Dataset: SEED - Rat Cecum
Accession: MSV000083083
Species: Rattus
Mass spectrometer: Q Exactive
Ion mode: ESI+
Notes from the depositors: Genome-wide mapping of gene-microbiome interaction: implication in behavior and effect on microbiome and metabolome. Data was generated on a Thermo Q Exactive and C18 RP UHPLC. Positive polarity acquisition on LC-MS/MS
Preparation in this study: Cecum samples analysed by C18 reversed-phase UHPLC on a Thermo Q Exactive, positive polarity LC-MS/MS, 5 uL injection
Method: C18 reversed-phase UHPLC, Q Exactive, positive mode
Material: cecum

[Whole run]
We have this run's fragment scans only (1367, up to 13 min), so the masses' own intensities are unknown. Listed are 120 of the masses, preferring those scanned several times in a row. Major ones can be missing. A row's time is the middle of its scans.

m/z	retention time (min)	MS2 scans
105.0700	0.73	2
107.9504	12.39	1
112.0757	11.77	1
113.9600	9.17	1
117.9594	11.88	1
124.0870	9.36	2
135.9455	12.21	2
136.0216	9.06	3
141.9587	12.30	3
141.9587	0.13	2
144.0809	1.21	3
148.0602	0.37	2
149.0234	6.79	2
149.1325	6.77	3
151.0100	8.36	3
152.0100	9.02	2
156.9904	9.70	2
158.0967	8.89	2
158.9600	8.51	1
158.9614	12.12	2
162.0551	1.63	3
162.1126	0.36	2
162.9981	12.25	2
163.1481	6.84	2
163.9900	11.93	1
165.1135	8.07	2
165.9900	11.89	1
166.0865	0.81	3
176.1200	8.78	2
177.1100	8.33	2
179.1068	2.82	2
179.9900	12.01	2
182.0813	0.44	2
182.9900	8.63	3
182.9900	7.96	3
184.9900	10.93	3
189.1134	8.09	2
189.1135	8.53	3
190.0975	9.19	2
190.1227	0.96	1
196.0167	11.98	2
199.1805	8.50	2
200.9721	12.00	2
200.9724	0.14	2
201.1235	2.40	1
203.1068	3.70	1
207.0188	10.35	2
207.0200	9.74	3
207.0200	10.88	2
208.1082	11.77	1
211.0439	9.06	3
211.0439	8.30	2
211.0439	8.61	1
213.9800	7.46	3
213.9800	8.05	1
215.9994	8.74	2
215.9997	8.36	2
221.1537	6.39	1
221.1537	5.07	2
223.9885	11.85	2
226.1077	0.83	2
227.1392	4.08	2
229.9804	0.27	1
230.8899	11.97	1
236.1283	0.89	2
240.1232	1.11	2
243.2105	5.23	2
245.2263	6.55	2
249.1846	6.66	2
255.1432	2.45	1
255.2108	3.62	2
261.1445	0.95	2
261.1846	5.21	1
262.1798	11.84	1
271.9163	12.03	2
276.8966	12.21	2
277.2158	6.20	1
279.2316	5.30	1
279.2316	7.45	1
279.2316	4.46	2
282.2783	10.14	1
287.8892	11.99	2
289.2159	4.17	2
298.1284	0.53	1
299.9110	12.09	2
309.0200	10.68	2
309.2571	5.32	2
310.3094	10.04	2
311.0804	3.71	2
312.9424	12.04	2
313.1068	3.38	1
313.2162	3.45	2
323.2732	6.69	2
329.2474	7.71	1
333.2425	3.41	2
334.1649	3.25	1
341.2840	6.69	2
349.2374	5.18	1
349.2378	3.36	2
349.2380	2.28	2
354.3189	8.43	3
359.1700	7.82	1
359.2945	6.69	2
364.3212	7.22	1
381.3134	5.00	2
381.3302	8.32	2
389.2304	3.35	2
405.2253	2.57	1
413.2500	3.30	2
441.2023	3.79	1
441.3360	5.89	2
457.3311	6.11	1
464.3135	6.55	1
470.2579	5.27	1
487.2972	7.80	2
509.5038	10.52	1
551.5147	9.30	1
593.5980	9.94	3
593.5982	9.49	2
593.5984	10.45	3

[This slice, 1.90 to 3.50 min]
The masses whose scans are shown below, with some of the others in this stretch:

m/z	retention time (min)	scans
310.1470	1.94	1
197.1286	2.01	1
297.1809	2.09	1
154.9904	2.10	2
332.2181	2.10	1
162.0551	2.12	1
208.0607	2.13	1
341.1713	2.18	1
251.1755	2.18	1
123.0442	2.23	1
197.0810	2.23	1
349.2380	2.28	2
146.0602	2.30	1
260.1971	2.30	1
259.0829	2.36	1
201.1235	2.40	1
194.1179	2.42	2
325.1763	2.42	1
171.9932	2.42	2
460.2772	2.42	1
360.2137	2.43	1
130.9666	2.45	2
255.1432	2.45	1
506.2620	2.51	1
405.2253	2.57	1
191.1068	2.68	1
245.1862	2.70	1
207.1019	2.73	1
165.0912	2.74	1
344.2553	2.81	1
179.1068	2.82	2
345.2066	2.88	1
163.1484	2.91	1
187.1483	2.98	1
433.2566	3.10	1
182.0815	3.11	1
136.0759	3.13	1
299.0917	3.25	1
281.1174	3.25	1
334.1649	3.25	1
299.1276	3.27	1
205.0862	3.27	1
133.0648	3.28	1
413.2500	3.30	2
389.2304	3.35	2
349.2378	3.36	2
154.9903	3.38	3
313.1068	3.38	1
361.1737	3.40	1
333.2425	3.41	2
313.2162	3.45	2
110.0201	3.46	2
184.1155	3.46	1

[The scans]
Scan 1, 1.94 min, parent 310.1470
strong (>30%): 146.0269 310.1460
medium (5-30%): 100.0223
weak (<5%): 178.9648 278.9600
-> Best ion formula, uncertain: C16H24NO3S+. Confidence 0.64.
Ranked candidates for C16H23NO3S [M+H]+: CCC(C)(C)c1ccc(OCC2NC(C(=O)O)CS2)cc1 0.22 | Cc1ccc(C(C)(C)C)c(OCC2NC(C(=O)O)CS2)c1 0.04 | other 0.74
Peak assignments: 100.0223: C4H6NS+ | 146.0269: C5H8NO2S+ | 310.1460: precursor

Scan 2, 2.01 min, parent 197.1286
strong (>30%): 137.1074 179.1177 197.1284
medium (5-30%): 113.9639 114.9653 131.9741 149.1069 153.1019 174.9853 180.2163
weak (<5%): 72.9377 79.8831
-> Ion C10H17N2O2+, likely [M+H]+ of C10H16N2O2; structure open. Confidence 0.73.
Ranked candidates for C10H16N2O2 [M+H]+: Cc1nc(C)c(CC(O)CO)nc1C (in silico) 0.10 | other 0.90
Peak assignments: 137.1074: C8H13N2+ | 149.1069: C9H13N2+ | 153.1019: C8H13N2O+ | 179.1177: C10H15N2O+ | 197.1284: precursor

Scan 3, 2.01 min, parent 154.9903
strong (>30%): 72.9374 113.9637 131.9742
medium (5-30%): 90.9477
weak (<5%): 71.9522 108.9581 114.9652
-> Likely inorganic or metal-containing ion. Confidence 0.80.

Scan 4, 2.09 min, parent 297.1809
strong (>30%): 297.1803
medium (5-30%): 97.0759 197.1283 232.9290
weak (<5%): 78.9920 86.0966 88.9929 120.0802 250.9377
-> Best ion formula, uncertain: C15H25N2O4+. Confidence 0.63.
Peak assignments: 86.0966: C5H12N+ | 97.0759: C5H9N2+ | 120.0802: C8H10N+ | 197.1283: C10H17N2O2+ | 297.1803: precursor

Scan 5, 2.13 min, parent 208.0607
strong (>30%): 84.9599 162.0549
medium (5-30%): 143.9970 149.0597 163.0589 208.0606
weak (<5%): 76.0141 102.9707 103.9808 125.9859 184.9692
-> Ion C10H10NO4+, likely [M+H]+ of C10H9NO4; structure open. Confidence 0.89.
Peak assignments: 149.0597: C9H9O2+ | 162.0549: C9H8NO2+ | 208.0606: precursor

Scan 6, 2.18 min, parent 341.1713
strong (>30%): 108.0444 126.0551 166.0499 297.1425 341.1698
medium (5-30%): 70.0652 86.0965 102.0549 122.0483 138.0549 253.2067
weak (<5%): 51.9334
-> Likely metal adduct ion. Confidence 0.59.

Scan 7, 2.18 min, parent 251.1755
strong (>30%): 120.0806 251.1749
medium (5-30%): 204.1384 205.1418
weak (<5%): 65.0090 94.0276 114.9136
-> Best ion formula, uncertain: C14H23N2O2+. Confidence 0.62.
Ranked candidates for C14H22N2O2 [M+H]+: tert-butyl N-[2-(4-aminophenyl)ethyl]-N-methylcarbamate, CN(CCc1ccc(N)cc1)C(=O)OC(C)(C)C 0.10 | other 0.90
Peak assignments: 120.0806: C8H10N+ | 204.1384: C13H18NO+ | 251.1749: precursor

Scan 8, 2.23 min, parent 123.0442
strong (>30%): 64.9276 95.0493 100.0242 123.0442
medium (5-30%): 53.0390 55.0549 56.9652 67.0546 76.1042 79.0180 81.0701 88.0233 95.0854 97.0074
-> Composition C7H7O2+; not identified further.

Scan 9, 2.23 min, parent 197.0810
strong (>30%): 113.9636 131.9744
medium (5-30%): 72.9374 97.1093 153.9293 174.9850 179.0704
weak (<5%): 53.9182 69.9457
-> Likely inorganic or metal-containing ion. Confidence 0.80.

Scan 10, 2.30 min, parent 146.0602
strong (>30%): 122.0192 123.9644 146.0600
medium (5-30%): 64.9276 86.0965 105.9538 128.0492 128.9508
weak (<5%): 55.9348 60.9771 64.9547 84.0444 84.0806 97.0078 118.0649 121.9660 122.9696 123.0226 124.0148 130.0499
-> Composition C9H8NO+; not identified further.

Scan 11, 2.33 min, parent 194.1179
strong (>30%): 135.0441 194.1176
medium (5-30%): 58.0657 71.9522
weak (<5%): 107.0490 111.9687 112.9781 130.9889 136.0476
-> [M]+ of C11H16NO2; best candidate, uncertain: (4-carboxyphenyl)methyl-trimethylazanium, C[N+](C)(C)Cc1ccc(C(=O)O)cc1. Confidence 0.57.
Ranked candidates for C11H16NO2 [M]+: (4-carboxyphenyl)methyl-trimethylazanium, C[N+](C)(C)Cc1ccc(C(=O)O)cc1 0.57 | (3-carboxyphenyl)methyl-trimethylazanium, C[N+](C)(C)Cc1cccc(C(=O)O)c1 0.06 | other 0.37
Peak assignments: 58.0657: C3H8N+ | 135.0441: C8H7O2+ | 194.1176: precursor

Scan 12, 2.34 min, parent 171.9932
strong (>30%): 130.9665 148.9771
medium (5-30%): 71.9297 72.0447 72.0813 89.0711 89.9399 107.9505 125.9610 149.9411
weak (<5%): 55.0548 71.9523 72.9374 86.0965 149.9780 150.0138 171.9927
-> Likely inorganic or metal-containing ion. Confidence 0.80.

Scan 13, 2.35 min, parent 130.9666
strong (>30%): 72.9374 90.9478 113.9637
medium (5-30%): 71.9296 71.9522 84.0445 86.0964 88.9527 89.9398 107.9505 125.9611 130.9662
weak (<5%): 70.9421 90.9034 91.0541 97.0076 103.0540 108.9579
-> Likely inorganic or metal-containing ion. Confidence 0.80.

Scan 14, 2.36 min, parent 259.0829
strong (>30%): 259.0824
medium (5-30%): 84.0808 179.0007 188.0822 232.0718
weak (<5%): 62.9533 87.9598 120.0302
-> Best ion formula, uncertain: C12H11N4O3+. Confidence 0.58.
Peak assignments: 188.0822: C10H10N3O+ | 232.0718: C11H10N3O3+ | 259.0824: precursor

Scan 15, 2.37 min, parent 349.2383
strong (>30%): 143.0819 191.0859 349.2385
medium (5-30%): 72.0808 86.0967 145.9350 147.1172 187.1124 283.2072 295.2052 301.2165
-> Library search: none. No confident formula. Low-mass fragments fit 147.1172 C11H15+, 143.0819 C6H11N2O2+, 86.0967 C5H12N+, 72.0808 C4H10N+. Possible markers: 86.0967 (leucine or isoleucine immonium).

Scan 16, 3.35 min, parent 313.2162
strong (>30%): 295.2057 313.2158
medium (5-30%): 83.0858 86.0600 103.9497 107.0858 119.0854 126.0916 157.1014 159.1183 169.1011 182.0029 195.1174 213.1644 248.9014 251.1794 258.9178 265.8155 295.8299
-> Ion C21H29O2+, likely [M+H]+ of C21H28O2; structure open. Confidence 0.81.
Ranked candidates for C21H28O2 [M+H]+: dydrogesterone, CC(=O)C1CCC2C3C=CC4=CC(=O)CCC4(C)C3CCC12C 0.34 | C#CC1(O)CCC2C3CCC(=C)C4(CCCC4=O)C3CCC21C 0.03 | other 0.63
Peak assignments: 83.0858: C6H11+ | 107.0858: C8H11+ | 119.0854: C9H11+ | 157.1014: C12H13+ | 169.1011: C13H13+ | 195.1174: C15H15+ | 213.1644: C16H21+ | 251.1794: C19H23+ | 295.2057: C21H27O+ | 313.2158: precursor

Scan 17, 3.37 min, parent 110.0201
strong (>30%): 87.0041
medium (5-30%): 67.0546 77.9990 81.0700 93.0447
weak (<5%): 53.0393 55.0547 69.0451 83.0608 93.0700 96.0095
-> Likely inorganic or metal-containing ion. A better scan would help confirm this. Confidence 0.90.

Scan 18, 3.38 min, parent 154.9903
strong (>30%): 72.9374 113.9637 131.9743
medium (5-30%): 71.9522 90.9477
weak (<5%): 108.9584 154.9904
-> Likely inorganic or metal-containing ion. Confidence 0.80.

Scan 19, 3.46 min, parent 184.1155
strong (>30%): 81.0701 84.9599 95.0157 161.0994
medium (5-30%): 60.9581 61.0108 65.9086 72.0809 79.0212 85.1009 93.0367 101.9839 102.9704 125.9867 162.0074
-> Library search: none. No confident formula. Low-mass fragments fit 85.1009 C6H13+, 81.0701 C6H9+, 72.0809 C4H10N+.

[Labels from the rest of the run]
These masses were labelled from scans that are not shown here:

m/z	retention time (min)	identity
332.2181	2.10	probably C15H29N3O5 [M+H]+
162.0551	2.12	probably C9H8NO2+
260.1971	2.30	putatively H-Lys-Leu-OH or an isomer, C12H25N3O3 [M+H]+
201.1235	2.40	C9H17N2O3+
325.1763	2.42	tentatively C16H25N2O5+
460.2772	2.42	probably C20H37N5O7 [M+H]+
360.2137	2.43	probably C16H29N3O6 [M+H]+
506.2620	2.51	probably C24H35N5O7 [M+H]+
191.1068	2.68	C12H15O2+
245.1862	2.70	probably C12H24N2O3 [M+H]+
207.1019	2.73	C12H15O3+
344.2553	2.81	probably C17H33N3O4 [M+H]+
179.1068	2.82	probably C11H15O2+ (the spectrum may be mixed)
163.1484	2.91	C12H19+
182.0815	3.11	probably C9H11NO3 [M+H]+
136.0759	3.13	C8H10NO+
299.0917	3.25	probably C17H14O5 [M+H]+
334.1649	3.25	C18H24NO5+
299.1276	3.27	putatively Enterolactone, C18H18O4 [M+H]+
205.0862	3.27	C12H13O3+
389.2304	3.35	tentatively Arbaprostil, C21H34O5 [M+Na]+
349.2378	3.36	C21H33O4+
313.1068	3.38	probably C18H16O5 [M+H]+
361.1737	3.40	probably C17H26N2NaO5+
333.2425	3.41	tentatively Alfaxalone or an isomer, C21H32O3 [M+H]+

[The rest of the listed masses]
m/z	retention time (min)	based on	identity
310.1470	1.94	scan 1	tentatively C16H24NO3S+
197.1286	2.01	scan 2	probably C10H16N2O2 [M+H]+
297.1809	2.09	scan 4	tentatively C15H25N2O4+
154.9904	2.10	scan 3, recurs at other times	probably an inorganic or metal-containing ion (perhaps background, or a peak's tail)
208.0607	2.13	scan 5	probably C10H9NO4 [M+H]+
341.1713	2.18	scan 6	probably a metal adduct ion
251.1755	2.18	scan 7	tentatively C14H23N2O2+
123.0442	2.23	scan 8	probably C7H7O2+
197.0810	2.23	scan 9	probably an inorganic or metal-containing ion
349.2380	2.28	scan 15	unassigned
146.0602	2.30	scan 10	probably C9H8NO+
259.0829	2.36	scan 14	tentatively C12H11N4O3+
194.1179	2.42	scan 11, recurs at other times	tentatively (4-carboxyphenyl)methyl-trimethylazanium, C11H16NO2 [M]+, usually a lab contaminant (perhaps background, or a peak's tail)
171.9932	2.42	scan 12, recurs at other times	probably an inorganic or metal-containing ion (perhaps background, or a peak's tail)
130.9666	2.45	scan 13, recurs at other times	probably an inorganic or metal-containing ion (perhaps background, or a peak's tail)
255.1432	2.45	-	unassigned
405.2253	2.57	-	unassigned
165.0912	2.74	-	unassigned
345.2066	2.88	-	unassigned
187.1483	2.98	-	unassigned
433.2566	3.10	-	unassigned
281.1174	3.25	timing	probably [M+H-H2O]+ of the molecule that gives 299.1276 (putatively Enterolactone)
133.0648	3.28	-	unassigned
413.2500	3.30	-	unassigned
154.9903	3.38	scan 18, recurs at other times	probably an inorganic or metal-containing ion (perhaps background, or a peak's tail)
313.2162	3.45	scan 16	probably C21H28O2 [M+H]+
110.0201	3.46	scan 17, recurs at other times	probably an inorganic or metal-containing ion (perhaps background, or a peak's tail)
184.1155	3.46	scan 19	unassigned

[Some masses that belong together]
- At 3.27 min, 2 masses probably come from one molecule, putatively Enterolactone (C18H18O4): 299.1276 [M+H]+ and 281.1174 [M+H-H2O]+.